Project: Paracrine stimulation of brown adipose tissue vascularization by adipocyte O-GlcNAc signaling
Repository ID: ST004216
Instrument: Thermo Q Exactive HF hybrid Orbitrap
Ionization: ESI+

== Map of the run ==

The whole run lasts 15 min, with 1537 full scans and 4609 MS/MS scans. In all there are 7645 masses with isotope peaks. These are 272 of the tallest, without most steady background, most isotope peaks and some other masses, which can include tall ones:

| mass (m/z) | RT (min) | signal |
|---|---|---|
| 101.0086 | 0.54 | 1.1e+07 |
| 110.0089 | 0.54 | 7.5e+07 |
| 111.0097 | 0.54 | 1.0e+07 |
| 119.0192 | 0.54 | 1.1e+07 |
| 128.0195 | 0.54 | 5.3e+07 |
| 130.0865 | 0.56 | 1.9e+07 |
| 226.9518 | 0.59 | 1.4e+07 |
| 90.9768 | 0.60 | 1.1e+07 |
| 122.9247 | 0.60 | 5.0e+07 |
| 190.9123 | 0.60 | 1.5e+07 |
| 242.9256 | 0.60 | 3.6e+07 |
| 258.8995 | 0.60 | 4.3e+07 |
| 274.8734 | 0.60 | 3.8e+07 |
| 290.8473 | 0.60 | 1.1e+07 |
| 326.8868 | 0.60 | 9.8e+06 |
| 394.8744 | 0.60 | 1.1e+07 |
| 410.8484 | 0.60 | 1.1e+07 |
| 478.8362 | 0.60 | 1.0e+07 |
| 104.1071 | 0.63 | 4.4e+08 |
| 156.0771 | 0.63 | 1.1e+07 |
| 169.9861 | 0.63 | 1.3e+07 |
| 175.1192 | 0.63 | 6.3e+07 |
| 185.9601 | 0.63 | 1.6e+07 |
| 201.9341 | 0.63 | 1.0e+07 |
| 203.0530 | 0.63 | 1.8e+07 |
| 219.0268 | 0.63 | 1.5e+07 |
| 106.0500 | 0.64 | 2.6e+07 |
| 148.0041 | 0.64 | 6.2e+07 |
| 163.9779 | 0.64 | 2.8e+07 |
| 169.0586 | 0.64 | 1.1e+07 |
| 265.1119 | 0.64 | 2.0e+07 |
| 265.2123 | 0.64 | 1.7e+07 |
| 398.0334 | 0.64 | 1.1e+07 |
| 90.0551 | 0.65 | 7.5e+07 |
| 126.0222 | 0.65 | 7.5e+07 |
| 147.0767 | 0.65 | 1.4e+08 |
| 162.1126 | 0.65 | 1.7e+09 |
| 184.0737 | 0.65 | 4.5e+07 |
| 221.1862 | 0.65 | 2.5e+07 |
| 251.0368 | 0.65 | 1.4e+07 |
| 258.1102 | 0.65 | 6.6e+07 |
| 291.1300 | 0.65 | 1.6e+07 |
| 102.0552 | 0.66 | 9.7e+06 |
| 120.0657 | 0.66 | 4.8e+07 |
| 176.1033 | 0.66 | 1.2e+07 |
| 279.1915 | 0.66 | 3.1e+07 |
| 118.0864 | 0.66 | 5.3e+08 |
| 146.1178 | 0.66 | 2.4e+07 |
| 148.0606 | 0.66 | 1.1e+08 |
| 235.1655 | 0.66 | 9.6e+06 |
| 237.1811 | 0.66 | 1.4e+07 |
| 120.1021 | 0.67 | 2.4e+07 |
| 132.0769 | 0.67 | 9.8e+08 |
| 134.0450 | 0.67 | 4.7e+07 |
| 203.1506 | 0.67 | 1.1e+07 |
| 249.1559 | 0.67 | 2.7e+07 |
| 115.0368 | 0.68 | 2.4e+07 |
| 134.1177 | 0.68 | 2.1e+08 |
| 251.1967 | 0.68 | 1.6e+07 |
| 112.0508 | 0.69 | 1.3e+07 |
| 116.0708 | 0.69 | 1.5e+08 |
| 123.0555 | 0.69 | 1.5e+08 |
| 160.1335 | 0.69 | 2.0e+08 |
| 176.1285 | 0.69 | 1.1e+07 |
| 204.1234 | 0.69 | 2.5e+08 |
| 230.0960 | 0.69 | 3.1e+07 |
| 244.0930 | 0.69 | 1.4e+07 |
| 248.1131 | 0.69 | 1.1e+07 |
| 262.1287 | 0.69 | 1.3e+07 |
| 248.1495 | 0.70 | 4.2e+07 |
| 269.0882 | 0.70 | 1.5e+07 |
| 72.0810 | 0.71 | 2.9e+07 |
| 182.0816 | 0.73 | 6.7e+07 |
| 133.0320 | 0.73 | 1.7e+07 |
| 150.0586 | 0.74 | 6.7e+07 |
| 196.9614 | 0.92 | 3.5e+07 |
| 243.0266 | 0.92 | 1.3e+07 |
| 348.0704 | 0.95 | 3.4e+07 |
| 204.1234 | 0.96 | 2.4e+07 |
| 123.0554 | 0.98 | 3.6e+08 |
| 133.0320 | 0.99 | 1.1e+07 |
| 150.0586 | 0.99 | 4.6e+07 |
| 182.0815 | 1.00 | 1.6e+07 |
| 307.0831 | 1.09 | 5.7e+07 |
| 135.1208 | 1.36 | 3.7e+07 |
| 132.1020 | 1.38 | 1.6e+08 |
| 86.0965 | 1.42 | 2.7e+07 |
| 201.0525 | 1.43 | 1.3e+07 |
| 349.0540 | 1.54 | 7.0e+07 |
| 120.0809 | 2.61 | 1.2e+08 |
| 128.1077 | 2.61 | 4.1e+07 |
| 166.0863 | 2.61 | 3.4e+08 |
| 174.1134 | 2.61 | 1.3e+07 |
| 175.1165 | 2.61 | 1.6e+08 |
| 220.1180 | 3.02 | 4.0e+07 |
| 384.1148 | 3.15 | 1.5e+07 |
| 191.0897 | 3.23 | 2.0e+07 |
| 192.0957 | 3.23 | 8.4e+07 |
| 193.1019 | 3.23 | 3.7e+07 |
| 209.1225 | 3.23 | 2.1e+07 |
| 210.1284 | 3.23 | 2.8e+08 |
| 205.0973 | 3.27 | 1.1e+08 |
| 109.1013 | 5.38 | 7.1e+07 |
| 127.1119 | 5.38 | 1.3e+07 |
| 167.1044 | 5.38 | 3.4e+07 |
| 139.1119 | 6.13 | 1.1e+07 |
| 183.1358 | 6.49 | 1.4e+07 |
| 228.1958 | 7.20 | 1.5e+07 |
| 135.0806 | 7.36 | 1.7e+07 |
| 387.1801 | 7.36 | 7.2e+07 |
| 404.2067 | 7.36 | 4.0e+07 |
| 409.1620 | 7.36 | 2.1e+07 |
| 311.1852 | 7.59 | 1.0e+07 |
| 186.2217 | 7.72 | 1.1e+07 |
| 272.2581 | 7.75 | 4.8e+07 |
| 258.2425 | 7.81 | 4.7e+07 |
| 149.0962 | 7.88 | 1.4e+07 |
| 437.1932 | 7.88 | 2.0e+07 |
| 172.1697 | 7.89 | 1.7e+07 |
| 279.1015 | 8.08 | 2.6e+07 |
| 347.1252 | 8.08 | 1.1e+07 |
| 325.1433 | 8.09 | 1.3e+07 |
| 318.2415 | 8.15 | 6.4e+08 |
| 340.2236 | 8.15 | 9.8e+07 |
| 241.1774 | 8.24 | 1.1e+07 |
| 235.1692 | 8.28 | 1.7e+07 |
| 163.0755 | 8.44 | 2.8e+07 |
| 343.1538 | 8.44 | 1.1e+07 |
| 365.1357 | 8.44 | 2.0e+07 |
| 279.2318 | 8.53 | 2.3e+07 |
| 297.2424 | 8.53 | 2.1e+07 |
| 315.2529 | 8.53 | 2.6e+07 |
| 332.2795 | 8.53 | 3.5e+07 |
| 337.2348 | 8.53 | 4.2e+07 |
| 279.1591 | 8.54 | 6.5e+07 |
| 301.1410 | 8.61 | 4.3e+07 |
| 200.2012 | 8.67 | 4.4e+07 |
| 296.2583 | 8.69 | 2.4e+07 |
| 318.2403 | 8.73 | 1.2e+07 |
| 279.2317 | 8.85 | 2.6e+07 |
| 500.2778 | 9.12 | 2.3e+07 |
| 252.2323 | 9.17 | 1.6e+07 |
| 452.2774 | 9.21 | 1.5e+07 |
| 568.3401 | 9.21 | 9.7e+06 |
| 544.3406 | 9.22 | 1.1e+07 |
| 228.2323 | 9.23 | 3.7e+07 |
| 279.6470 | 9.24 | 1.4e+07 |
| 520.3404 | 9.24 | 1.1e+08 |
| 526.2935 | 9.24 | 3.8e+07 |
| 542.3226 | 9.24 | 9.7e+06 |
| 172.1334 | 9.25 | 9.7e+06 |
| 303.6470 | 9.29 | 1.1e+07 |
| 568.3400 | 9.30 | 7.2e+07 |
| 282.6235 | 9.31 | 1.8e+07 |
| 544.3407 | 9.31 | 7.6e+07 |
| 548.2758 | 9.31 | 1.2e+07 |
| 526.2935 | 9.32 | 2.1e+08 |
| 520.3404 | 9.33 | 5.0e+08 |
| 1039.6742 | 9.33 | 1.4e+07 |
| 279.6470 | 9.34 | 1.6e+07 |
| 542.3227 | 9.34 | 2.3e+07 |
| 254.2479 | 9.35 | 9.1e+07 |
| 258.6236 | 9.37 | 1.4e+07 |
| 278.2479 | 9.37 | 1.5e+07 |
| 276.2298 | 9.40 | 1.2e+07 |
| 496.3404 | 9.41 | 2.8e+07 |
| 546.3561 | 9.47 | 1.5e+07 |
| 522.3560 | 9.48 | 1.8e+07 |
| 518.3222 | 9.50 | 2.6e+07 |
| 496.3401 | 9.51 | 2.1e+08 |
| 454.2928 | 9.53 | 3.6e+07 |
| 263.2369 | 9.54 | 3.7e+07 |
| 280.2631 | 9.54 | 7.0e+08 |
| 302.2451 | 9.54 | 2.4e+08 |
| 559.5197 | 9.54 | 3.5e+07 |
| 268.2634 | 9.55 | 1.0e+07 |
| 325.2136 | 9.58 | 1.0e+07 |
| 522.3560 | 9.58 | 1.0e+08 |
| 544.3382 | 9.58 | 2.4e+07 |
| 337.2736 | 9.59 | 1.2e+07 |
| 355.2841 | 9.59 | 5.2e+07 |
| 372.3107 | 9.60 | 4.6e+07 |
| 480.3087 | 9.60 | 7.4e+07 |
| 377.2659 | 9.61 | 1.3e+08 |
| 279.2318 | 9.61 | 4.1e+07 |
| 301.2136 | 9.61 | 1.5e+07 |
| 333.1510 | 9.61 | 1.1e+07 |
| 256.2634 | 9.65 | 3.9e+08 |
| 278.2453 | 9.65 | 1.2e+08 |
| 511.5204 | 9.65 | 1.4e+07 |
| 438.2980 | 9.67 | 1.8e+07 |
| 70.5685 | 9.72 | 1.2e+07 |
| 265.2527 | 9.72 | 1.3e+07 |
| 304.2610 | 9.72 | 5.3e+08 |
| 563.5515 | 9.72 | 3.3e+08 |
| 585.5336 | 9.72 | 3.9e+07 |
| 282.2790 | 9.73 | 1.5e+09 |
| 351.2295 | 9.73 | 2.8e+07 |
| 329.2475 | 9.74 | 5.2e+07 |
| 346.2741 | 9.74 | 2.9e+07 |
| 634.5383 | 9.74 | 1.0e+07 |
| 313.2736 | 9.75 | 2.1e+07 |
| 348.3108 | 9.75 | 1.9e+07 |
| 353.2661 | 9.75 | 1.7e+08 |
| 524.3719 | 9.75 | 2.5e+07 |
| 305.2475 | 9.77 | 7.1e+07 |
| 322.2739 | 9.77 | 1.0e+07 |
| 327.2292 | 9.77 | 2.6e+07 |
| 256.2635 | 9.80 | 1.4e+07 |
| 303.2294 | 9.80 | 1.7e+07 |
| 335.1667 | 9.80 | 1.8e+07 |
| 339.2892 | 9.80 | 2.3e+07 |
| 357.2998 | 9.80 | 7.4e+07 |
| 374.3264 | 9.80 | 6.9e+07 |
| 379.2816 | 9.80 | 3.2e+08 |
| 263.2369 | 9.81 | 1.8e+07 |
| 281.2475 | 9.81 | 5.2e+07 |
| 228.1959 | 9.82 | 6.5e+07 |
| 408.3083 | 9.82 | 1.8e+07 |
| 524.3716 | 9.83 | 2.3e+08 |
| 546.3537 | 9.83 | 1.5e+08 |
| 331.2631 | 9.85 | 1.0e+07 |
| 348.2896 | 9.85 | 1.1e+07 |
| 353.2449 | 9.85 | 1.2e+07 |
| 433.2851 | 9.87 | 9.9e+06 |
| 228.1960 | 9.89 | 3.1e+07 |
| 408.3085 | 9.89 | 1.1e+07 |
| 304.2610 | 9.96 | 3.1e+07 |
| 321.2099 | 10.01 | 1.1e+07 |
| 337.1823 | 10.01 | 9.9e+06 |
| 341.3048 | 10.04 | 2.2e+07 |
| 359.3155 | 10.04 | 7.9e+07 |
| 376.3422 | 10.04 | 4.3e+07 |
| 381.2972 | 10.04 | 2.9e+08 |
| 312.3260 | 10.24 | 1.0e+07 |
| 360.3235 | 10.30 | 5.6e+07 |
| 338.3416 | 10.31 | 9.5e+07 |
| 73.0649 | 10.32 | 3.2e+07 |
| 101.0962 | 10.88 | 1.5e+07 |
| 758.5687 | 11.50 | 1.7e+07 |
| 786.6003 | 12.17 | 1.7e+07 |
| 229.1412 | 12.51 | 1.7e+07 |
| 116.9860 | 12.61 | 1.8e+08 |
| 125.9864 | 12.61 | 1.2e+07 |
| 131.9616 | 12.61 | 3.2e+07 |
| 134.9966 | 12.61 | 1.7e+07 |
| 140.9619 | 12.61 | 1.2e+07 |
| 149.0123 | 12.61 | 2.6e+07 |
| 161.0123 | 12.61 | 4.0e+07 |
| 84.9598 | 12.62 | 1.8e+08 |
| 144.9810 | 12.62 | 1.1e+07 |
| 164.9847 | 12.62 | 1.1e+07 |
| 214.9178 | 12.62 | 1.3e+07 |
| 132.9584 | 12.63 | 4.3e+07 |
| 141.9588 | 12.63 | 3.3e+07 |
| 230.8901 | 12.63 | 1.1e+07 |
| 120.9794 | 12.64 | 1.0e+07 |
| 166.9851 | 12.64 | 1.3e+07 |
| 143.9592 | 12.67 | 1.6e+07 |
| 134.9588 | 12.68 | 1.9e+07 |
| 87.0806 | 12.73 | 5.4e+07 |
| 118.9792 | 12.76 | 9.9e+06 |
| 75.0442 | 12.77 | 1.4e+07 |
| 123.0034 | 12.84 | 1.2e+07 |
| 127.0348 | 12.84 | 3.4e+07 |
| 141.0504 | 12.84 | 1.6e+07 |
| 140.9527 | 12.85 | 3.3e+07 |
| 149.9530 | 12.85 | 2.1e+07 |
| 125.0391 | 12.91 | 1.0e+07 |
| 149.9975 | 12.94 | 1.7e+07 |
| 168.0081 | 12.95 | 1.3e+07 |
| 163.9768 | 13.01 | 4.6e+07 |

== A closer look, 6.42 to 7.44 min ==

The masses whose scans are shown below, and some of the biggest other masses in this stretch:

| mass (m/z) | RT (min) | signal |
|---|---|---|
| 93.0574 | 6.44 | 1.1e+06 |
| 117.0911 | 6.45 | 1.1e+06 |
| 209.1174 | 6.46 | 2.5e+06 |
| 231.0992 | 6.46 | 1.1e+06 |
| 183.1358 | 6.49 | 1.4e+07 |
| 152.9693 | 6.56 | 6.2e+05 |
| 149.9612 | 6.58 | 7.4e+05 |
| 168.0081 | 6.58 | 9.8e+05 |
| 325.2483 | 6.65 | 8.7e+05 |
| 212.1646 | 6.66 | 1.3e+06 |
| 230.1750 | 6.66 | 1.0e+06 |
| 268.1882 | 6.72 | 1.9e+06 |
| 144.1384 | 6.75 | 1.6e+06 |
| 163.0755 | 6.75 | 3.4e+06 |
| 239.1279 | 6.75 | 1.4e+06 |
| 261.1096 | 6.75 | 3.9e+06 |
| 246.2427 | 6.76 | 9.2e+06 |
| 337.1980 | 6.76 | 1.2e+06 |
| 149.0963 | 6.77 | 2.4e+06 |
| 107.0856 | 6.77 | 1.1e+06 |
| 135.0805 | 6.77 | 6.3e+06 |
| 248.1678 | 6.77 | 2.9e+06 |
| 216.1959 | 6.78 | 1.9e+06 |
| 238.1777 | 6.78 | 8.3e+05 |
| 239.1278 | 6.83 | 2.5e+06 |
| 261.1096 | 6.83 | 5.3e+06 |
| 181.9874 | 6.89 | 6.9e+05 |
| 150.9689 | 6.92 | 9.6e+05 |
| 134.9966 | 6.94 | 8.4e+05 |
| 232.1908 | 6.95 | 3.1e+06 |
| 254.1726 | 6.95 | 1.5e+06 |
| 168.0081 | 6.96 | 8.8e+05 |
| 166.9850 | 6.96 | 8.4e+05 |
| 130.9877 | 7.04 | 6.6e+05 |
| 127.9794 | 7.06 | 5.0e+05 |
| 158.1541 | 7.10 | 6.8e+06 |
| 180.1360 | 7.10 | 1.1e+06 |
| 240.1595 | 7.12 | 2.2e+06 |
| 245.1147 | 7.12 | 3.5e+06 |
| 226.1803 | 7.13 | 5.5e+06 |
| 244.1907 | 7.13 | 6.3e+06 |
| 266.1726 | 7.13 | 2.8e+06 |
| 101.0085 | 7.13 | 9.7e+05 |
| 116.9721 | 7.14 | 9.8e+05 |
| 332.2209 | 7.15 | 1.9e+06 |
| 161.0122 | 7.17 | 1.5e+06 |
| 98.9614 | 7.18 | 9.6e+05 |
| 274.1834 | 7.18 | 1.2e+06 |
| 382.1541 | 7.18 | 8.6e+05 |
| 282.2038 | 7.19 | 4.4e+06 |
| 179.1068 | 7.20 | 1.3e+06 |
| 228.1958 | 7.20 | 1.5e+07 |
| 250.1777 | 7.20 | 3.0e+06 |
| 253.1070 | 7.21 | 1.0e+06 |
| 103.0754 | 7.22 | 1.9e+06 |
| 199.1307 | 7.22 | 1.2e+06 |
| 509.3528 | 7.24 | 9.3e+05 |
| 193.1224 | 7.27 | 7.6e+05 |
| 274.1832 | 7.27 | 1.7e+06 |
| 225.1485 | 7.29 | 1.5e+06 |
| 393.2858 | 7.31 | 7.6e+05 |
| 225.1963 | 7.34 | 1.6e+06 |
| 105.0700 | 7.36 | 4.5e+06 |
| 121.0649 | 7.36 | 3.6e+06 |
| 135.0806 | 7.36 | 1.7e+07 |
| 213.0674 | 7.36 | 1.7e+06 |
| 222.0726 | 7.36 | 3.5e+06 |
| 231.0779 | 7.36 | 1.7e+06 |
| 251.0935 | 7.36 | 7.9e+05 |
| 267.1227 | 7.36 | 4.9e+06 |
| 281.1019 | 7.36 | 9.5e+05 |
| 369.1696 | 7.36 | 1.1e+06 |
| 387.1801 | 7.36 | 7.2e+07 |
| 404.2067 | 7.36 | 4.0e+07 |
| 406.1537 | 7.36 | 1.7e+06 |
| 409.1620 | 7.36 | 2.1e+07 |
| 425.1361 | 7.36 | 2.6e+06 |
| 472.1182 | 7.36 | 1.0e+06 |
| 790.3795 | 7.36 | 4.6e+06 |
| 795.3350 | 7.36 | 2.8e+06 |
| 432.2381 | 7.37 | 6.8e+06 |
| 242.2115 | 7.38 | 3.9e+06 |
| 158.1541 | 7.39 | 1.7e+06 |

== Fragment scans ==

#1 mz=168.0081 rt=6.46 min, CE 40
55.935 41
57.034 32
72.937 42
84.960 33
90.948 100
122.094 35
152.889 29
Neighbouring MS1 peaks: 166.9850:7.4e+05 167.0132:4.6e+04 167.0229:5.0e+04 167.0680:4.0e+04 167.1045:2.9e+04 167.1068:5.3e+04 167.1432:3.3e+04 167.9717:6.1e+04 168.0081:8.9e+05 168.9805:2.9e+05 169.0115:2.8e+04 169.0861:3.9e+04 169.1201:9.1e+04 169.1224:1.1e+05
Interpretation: Likely inorganic or metal-containing ion. (p = 0.80)

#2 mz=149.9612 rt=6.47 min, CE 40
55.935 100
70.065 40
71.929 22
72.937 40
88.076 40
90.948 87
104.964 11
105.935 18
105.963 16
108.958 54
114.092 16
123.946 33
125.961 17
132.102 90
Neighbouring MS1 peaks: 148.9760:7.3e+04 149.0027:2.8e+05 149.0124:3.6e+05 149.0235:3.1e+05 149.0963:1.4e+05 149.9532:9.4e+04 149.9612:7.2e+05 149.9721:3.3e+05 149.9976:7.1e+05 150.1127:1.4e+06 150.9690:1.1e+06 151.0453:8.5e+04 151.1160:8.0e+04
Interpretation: Likely inorganic or metal-containing ion. (p = 0.80) The spectrum may be mixed.

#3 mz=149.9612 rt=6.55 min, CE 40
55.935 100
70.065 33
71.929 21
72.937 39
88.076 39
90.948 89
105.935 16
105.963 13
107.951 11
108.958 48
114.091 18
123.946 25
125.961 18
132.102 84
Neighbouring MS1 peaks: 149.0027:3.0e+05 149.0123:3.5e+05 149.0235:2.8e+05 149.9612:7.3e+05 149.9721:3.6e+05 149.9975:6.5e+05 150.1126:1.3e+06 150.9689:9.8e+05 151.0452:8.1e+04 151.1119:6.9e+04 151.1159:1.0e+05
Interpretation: Likely inorganic or metal-containing ion. (p = 0.80) The spectrum may be mixed.

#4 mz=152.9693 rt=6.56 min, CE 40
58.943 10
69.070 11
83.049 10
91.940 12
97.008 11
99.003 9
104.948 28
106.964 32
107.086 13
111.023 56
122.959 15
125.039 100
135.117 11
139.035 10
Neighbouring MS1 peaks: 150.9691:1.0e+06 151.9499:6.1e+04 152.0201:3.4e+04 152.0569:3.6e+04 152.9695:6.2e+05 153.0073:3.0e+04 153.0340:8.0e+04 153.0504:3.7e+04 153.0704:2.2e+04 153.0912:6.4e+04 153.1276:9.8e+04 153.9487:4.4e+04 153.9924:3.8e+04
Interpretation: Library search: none. Formula: undetermined. Neutral losses: CH2O to 122.959, CH2O2 to 106.964.

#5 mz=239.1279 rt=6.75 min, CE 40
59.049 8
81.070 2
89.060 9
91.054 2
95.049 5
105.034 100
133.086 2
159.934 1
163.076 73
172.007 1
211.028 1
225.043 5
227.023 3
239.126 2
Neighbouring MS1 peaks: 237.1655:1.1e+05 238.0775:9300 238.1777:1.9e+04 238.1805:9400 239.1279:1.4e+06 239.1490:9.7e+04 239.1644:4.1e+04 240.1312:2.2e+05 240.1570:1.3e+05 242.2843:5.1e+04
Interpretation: Likely formula C13H18O4 ([M+H]+, ion C13H19O4+). (p = 0.97).
Chance of each structure for C13H18O4 [M+H]+: 2-[2-(2-methoxyethoxy)ethoxy]-1-phenylethanone, COCCOCCOCC(=O)c1ccccc1: 14%; 1-(2-hydroxypropoxy)propan-2-yl benzoate, CC(O)COCC(C)OC(=O)c1ccccc1: 9%; none of these: 77%
Peak formulas, by exact mass: 239.126 precursor; 163.076 C10H11O2+ loss of C3H8O2; 105.034 C7H5O+; 95.049 C6H7O+; 89.060 C4H9O2+; 59.049 C3H7O+

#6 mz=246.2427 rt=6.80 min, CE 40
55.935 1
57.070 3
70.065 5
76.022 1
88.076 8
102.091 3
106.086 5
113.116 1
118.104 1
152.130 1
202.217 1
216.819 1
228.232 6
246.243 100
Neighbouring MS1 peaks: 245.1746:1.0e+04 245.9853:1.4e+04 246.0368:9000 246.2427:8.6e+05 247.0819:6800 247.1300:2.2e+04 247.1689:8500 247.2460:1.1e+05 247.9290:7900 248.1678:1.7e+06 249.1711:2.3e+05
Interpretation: The ion is C14H32NO2+. (p = 1.00).
Peak formulas, by exact mass: 246.243 precursor; 228.232 C14H30NO+ loss of H2O; 202.217 C12H28NO+ loss of C2H4O; 57.070 C4H9+

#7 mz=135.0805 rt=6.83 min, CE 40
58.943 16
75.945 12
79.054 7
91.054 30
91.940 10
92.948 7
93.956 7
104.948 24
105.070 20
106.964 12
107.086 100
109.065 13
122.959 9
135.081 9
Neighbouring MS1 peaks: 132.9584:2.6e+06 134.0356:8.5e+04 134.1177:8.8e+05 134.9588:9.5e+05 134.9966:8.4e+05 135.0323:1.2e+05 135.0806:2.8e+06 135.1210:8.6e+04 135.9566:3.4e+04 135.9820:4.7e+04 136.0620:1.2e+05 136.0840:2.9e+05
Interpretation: The ion is C9H11O+. (p = 1.00).
Chance of each structure for C9H10O [M+H]+: 2,4-Dimethylbenzaldehyde, Cc1ccc(C=O)c(C)c1: 8%; 3,4-Dimethylbenzaldehyde, Cc1ccc(C=O)cc1C: 8%; 3,5-Dimethylbenzaldehyde, Cc1cc(C)cc(C=O)c1: 5%; none of these: 79%
Peak formulas, by exact mass: 135.081 precursor; 109.065 C7H9O+ loss of C2H2; 107.086 C8H11+ loss of CO; 105.070 C8H9+ loss of CH2O; 91.054 C7H7+ loss of C2H4O; 79.054 C6H7+ loss of C3H4O

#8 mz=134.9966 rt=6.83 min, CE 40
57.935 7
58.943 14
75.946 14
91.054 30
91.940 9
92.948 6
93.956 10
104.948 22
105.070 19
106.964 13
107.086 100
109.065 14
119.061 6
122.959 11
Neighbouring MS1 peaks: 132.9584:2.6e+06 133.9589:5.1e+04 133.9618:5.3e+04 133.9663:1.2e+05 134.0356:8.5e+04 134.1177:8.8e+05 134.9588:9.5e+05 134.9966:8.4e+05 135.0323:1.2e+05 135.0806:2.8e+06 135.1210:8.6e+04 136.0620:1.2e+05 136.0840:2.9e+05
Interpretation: Likely inorganic or metal-containing ion. This scan alone may not settle the call. (p = 0.78) The spectrum may be mixed.

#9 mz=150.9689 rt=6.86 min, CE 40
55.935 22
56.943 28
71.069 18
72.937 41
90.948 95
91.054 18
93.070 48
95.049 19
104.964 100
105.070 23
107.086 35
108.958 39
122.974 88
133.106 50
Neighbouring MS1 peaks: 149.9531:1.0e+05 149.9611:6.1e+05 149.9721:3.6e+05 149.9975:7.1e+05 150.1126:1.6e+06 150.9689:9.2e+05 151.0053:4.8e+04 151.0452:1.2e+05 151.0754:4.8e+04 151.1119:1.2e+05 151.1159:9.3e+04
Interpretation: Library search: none. Formula: undetermined. Neutral losses: CO to 122.974, C2H2O to 108.958, CH2O2 to 104.964, C2H4O2 to 90.948.

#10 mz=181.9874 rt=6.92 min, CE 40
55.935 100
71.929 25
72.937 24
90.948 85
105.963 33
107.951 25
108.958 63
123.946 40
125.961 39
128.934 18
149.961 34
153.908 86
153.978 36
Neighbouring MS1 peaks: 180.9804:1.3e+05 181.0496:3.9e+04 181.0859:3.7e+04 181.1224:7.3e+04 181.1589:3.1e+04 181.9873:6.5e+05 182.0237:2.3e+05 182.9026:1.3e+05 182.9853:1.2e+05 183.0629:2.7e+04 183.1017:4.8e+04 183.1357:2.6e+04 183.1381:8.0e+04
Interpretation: Likely inorganic or metal-containing ion. (p = 0.80)

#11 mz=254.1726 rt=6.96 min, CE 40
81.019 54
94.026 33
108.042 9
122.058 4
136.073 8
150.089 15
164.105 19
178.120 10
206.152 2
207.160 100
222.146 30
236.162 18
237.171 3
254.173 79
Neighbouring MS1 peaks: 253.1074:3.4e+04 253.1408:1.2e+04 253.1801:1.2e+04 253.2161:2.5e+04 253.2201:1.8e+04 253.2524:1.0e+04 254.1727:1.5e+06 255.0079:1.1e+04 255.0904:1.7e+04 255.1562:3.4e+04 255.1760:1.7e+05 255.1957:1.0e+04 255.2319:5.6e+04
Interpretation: Ion formula probably C12H25NNaO3+. (p = 0.51).
Peak formulas, by exact mass: 254.173 precursor; 236.162 C12H23NNaO2+ loss of H2O; 222.146 C11H21NNaO2+ loss of CH4O; 178.120 C9H17NNaO+ loss of C3H8O2; 164.105 C8H15NNaO+ loss of C4H10O2; 150.089 C7H13NNaO+; 136.073 C6H11NNaO+; 122.058 C5H9NNaO+; 108.042 C4H7NNaO+; 94.026 C3H5NNaO+

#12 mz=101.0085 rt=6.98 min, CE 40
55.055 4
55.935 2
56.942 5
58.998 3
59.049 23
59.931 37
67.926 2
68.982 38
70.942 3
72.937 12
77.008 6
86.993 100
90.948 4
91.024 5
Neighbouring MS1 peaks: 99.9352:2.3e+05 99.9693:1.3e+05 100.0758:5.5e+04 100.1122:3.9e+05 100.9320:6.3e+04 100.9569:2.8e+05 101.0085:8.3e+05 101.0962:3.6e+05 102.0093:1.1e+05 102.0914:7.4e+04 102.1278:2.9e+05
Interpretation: Probably not a sample metabolite as such: magnesium adduct ion, MgC2H5O3+. (p = 0.97)

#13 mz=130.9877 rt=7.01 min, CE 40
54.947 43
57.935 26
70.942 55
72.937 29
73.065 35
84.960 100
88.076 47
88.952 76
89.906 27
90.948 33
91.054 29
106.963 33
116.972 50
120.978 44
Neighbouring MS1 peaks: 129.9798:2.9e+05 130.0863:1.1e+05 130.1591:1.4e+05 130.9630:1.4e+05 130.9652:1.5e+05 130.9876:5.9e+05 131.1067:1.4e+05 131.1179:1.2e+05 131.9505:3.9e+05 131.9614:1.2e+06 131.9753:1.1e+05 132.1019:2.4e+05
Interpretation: Likely inorganic or metal-containing ion. (p = 0.80) The spectrum may be mixed.

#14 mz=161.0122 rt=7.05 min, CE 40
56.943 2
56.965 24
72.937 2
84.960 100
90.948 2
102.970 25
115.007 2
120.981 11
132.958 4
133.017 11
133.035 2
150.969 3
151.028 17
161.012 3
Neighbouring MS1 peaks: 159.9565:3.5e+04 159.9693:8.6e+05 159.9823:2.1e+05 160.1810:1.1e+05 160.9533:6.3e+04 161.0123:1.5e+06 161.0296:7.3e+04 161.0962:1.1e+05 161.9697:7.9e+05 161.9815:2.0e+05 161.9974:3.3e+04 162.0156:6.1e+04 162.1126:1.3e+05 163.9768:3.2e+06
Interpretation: Probably not a sample metabolite as such: calcium adduct ion, CaC4H9O4+. (p = 0.79)

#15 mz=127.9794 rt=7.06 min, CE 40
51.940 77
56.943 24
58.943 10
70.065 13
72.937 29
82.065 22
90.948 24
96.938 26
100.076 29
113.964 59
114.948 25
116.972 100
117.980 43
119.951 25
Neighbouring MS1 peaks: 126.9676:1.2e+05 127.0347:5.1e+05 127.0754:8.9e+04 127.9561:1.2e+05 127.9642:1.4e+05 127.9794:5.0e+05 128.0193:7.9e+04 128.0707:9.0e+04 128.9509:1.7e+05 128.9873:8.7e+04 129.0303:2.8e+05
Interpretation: Likely inorganic or metal-containing ion. (p = 0.80) The spectrum may be mixed.

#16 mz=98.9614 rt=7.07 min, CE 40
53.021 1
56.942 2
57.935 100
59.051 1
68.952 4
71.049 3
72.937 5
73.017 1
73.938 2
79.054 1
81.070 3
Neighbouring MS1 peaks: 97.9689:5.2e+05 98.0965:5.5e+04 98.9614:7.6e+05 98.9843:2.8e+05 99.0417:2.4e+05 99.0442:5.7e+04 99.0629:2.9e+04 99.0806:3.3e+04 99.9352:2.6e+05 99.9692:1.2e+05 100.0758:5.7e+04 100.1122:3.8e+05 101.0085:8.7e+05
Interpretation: Likely inorganic or metal-containing ion. (p = 0.80)

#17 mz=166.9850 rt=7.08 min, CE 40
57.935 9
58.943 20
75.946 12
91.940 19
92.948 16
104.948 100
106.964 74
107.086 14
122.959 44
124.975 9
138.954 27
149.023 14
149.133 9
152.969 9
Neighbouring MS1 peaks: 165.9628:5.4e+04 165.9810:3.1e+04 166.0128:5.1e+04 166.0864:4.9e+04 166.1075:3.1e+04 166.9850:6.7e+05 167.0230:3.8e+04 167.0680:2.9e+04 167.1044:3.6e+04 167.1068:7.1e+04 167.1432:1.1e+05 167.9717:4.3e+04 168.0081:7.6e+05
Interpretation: Likely inorganic or metal-containing ion. (p = 0.80)

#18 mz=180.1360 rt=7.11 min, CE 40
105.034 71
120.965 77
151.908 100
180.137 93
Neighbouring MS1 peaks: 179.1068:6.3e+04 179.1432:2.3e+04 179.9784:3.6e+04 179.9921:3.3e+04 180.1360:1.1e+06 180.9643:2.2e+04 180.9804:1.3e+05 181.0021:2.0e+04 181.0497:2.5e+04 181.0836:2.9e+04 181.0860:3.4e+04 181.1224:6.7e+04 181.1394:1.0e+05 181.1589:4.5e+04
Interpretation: The ion is C9H19NNaO+. This ion alone may not settle the call.

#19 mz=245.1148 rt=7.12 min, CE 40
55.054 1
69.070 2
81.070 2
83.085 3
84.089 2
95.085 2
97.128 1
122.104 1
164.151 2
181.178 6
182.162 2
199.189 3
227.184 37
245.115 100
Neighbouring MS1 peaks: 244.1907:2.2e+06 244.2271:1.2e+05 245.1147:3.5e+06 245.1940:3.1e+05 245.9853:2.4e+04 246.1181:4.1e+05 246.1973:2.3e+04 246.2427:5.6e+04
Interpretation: The ion is C13H18NaO3+. This ion alone may not settle the call.

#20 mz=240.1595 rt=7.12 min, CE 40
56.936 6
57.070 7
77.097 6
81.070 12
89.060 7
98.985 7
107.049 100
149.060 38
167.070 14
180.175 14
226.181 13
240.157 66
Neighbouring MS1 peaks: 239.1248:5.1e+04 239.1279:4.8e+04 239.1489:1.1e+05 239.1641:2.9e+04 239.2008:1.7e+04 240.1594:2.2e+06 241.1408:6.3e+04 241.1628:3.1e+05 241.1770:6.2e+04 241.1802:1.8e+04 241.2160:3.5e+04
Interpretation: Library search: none. Tentative formulas, best first: C13H22NO3+ 0.47.

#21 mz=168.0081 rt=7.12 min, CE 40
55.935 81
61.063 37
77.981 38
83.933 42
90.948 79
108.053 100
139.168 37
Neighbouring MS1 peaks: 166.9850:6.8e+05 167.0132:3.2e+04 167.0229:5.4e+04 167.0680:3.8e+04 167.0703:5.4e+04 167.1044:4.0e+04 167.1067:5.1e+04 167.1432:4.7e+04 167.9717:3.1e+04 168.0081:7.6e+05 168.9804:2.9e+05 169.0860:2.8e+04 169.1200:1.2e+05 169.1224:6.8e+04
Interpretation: Probably not a sample metabolite as such: iron adduct ion, FeC3H12O4+. This scan alone may not settle the call. (p = 0.91)

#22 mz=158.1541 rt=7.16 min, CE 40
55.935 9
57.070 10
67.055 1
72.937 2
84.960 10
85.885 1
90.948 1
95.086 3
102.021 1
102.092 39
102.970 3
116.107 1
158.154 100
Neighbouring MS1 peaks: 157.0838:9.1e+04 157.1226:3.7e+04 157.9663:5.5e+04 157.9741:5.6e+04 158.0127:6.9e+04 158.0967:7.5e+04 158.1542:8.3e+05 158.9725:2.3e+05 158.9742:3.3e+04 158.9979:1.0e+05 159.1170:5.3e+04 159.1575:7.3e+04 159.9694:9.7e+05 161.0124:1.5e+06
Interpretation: Likely formula C9H19NO ([M+H]+, ion C9H20NO+). (p = 0.92).
Peak formulas, by exact mass: 158.154 precursor; 102.092 C5H12NO+ loss of C4H8; 95.086 C7H11+; 57.070 C4H9+

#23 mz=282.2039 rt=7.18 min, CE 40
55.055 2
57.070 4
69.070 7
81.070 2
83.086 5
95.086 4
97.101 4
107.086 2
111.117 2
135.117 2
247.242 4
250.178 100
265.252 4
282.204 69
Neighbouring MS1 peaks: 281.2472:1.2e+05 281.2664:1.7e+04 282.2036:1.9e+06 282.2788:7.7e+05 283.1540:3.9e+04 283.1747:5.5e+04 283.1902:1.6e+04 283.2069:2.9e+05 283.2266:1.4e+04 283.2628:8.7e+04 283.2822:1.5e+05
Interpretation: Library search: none. Formula: undetermined. Neutral losses: CH4O to 250.178.

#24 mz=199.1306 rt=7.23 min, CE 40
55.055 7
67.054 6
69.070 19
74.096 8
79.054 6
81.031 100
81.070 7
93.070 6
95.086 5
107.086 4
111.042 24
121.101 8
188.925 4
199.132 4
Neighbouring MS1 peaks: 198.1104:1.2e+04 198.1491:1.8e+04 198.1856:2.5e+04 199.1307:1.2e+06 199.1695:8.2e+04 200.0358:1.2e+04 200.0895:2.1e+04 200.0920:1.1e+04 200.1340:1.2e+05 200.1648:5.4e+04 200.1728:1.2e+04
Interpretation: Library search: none. Formula: undetermined.

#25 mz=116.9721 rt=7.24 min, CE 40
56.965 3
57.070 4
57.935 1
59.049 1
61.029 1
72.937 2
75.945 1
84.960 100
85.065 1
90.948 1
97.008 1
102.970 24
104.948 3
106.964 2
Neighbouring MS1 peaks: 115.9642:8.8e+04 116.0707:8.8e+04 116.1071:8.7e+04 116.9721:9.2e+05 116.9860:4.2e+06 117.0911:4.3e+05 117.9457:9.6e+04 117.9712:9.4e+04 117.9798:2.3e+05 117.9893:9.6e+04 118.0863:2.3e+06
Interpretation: Likely inorganic or metal-containing ion. (p = 0.80) The spectrum may be mixed.

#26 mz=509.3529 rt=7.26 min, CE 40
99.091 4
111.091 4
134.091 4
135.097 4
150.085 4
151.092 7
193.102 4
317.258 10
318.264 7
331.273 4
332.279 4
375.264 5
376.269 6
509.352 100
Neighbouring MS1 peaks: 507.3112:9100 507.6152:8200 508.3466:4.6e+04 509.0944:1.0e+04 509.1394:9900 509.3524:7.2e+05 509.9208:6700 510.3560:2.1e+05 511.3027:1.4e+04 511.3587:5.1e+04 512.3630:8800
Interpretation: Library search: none. Formula: undetermined.

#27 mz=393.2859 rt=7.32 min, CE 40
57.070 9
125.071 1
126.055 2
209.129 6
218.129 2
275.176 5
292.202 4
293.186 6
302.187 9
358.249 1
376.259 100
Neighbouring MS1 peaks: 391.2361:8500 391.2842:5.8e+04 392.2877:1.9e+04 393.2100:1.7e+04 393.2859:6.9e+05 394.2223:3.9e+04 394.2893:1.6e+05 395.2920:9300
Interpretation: Tentatively CC(C)(C)C(=O)Nc1cc(NC(=O)C(C)(C)C)cc(NC(=O)C(C)(C)C)c1 (C21H33N3O3, [M+NH4]+). (p = 0.61). Class: Benzene and substituted derivatives.
Chance of each structure for C21H33N3O3 [M+NH4]+: CC(C)(C)C(=O)Nc1cc(NC(=O)C(C)(C)C)cc(NC(=O)C(C)(C)C)c1: 61%; none of these: 39%
Peak formulas, by exact mass: 376.259 C21H34N3O3+ loss of NH3; 293.186 C16H25N2O3+; 292.202 C16H26N3O2+; 275.176 C16H23N2O2+; 209.129 C11H17N2O2+; 57.070 C4H9+

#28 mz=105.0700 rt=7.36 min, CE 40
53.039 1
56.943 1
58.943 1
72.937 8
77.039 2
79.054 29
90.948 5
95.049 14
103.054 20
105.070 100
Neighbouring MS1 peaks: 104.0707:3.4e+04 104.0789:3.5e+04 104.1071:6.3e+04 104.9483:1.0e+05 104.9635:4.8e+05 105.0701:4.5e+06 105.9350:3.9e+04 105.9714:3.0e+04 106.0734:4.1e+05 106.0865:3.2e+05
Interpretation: The ion is C8H9+.

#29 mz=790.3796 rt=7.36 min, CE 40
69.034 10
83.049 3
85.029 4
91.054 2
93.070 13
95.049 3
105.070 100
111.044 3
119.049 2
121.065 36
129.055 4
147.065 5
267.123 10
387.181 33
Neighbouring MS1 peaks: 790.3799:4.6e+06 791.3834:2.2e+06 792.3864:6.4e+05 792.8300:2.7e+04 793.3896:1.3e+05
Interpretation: Likely formula C22H26O6 ([2M+NH4]+, ion C44H56NO12+). This ion alone may not settle the call. (p = 0.86).
Peak formulas, by exact mass: 387.181 C22H27O6+; 267.123 C14H19O5+; 147.065 C6H11O4+; 129.055 C6H9O3+; 121.065 C8H9O+; 105.070 C8H9+; 93.070 C7H9+; 69.034 C4H5O+

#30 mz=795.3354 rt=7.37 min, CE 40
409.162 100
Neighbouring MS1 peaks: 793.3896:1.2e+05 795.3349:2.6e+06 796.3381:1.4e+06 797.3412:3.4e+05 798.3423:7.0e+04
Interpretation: Appears at about the same time as scan 29, and together they fit one molecule, C22H26O6, as [2M+NH4]+ there and [2M+Na]+ here. So this ion is probably C44H52NaO12+.
Peak formulas, by exact mass: 409.162 C22H26NaO6+

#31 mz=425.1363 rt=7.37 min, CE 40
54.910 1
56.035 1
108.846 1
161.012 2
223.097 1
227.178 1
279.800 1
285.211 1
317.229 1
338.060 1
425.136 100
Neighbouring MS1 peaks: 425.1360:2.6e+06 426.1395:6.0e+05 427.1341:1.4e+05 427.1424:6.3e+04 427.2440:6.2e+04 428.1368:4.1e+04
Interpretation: The ion is C22H26KO6+. This ion alone may not settle the call.

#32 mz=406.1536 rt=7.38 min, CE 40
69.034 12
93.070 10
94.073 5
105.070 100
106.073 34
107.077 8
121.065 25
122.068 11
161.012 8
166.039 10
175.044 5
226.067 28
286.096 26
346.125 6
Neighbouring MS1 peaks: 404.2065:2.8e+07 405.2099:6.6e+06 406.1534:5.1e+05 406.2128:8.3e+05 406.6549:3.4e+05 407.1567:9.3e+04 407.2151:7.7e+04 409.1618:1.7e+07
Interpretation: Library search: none. Formula: undetermined. The spectrum may be mixed.

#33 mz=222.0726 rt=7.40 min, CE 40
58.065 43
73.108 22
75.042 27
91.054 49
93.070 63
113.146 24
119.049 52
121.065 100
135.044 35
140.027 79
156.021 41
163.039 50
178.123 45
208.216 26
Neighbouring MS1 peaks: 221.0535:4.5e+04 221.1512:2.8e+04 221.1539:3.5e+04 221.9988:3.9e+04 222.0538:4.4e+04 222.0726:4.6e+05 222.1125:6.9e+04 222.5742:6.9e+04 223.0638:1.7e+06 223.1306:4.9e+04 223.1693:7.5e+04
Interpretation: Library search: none. Formula: undetermined.

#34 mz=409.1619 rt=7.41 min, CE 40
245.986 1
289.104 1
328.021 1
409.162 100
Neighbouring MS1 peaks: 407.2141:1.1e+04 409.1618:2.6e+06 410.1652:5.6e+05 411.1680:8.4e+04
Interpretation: Elutes with scan 31, and together they fit one molecule, C22H26O6, as [M+K]+ there and [M+Na]+ here. The ion is then C22H26NaO6+.

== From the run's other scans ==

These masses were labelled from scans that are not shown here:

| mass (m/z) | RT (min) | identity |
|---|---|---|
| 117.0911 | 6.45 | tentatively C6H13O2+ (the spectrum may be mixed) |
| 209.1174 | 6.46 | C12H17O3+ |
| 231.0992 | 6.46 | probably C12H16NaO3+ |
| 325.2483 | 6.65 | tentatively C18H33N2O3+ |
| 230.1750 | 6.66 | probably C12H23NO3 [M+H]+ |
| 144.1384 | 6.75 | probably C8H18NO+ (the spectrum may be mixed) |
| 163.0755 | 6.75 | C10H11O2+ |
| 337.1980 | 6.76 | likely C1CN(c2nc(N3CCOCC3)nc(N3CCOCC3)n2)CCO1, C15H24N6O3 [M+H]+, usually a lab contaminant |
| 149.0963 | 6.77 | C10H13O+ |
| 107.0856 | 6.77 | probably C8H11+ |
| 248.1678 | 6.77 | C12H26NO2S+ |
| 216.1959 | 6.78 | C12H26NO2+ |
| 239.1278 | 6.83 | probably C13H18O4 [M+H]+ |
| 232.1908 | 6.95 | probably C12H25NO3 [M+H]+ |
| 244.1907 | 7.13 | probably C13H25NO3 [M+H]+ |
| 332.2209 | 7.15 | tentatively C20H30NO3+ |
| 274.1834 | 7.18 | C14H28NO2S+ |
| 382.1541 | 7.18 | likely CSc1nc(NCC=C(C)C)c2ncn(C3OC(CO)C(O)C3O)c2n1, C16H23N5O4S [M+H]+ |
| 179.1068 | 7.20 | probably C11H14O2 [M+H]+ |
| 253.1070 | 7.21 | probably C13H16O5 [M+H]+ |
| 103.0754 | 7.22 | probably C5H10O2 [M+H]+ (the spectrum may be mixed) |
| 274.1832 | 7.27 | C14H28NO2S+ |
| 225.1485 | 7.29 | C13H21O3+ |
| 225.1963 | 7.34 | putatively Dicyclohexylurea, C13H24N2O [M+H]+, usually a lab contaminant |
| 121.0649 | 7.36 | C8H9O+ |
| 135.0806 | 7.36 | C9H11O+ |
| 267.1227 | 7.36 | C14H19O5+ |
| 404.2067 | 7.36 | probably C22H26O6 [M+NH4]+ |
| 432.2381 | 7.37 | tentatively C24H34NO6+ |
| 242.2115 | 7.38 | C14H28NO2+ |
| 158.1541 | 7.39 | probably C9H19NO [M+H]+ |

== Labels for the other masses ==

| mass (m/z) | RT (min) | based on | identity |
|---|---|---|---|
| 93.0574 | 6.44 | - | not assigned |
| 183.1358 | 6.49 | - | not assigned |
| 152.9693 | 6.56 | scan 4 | not assigned |
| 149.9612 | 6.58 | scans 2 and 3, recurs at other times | probably an inorganic or metal-containing ion (perhaps background, or a peak's tail) |
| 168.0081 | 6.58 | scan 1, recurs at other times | probably an inorganic or metal-containing ion (perhaps background, or a peak's tail) |
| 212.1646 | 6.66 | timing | probably [M+H-H2O]+ of the molecule that gives 230.1750 (C12H23NO3) |
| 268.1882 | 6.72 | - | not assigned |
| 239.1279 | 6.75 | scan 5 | probably C13H18O4 [M+H]+ |
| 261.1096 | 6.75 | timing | probably [M+Na]+ of the molecule that gives 239.1279 (C13H18O4) |
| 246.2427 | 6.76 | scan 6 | C14H32NO2+ |
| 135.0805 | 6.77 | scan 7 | C9H11O+ |
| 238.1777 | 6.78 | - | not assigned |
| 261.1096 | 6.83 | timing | probably [M+Na]+ of the molecule that gives 239.1278 (C13H18O4) |
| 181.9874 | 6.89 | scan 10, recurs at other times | probably an inorganic or metal-containing ion (perhaps background, or a peak's tail) |
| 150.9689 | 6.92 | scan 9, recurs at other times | not assigned (perhaps background, or a peak's tail) |
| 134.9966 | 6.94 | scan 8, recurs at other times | probably an inorganic or metal-containing ion (perhaps background, or a peak's tail) |
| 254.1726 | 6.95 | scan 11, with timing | probably [M+Na]+ of the molecule that gives 232.1908 (C12H25NO3) |
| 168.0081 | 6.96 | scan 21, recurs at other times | probably an iron adduct ion (perhaps background, or a peak's tail) |
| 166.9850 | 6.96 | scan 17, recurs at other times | probably an inorganic or metal-containing ion (perhaps background, or a peak's tail) |
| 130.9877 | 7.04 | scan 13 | probably an inorganic or metal-containing ion |
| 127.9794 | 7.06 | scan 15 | probably an inorganic or metal-containing ion |
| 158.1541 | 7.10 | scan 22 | probably C9H19NO [M+H]+ |
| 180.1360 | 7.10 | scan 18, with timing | probably [M+Na]+ of the molecule that gives 158.1541 (C9H19NO) |
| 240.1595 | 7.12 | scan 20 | not assigned |
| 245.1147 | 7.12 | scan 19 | probably C13H18NaO3+ |
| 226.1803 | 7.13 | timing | probably [M+H-H2O]+ of the molecule that gives 244.1907 (C13H25NO3) |
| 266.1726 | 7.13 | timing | probably [M+Na]+ of the molecule that gives 244.1907 (C13H25NO3) |
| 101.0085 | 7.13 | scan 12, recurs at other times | probably a magnesium adduct ion (perhaps background, or a peak's tail) |
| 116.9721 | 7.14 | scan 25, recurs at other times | probably an inorganic or metal-containing ion (perhaps background, or a peak's tail) |
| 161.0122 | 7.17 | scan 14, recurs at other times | probably a calcium adduct ion (perhaps background, or a peak's tail) |
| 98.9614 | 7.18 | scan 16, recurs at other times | probably an inorganic or metal-containing ion (perhaps background, or a peak's tail) |
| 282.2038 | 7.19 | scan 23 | not assigned |
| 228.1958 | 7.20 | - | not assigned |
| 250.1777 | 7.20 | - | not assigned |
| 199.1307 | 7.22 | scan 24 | not assigned |
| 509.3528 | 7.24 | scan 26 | not assigned |
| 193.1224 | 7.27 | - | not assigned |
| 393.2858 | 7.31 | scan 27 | tentatively CC(C)(C)C(=O)Nc1cc(NC(=O)C(C)(C)C)cc(NC(=O)C(C)(C)C)c1, C21H33N3O3 [M+NH4]+, usually a lab contaminant |
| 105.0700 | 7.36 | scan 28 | probably C8H9+ |
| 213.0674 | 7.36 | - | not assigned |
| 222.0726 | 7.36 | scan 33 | not assigned |
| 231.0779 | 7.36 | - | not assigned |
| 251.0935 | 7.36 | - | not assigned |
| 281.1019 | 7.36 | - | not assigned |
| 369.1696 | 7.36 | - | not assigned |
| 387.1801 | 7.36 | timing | probably [M+H]+ of the molecule that gives 404.2067 (C22H26O6) |
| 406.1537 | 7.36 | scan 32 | not assigned |
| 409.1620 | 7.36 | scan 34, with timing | probably [M+Na]+ of the molecule that gives 404.2067 (C22H26O6) |
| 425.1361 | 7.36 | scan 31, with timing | probably [M+K]+ of the molecule that gives 404.2067 (C22H26O6) |
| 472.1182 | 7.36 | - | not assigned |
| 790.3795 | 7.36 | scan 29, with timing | probably [2M+NH4]+ of the molecule that gives 404.2067 (C22H26O6) |
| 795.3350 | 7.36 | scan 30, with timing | probably [2M+Na]+ of the molecule that gives 404.2067 (C22H26O6) |

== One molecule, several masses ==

- At 6.66 min, 2 masses probably come from one molecule, C12H23NO3: 230.1750 [M+H]+ and 212.1646 [M+H-H2O]+.
- At 6.75 min, 2 masses probably come from one molecule, C13H18O4: 239.1279 [M+H]+ and 261.1096 [M+Na]+.
- At 6.83 min, 2 masses probably come from one molecule, C13H18O4: 239.1278 [M+H]+ and 261.1096 [M+Na]+.
- At 6.95 min, 2 masses probably come from one molecule, C12H25NO3: 232.1908 [M+H]+ and 254.1726 [M+Na]+.
- At 7.10 min, 2 masses probably come from one molecule, C9H19NO: 158.1541 [M+H]+ and 180.1360 [M+Na]+.
- At 7.13 min, 3 masses probably come from one molecule, C13H25NO3: 244.1907 [M+H]+, 266.1726 [M+Na]+ and 226.1803 [M+H-H2O]+.
- At 7.36 min, 6 masses probably come from one molecule, C22H26O6: 404.2067 [M+NH4]+, 387.1801 [M+H]+, 409.1620 [M+Na]+, 425.1361 [M+K]+, 795.3350 [2M+Na]+ and 790.3795 [2M+NH4]+.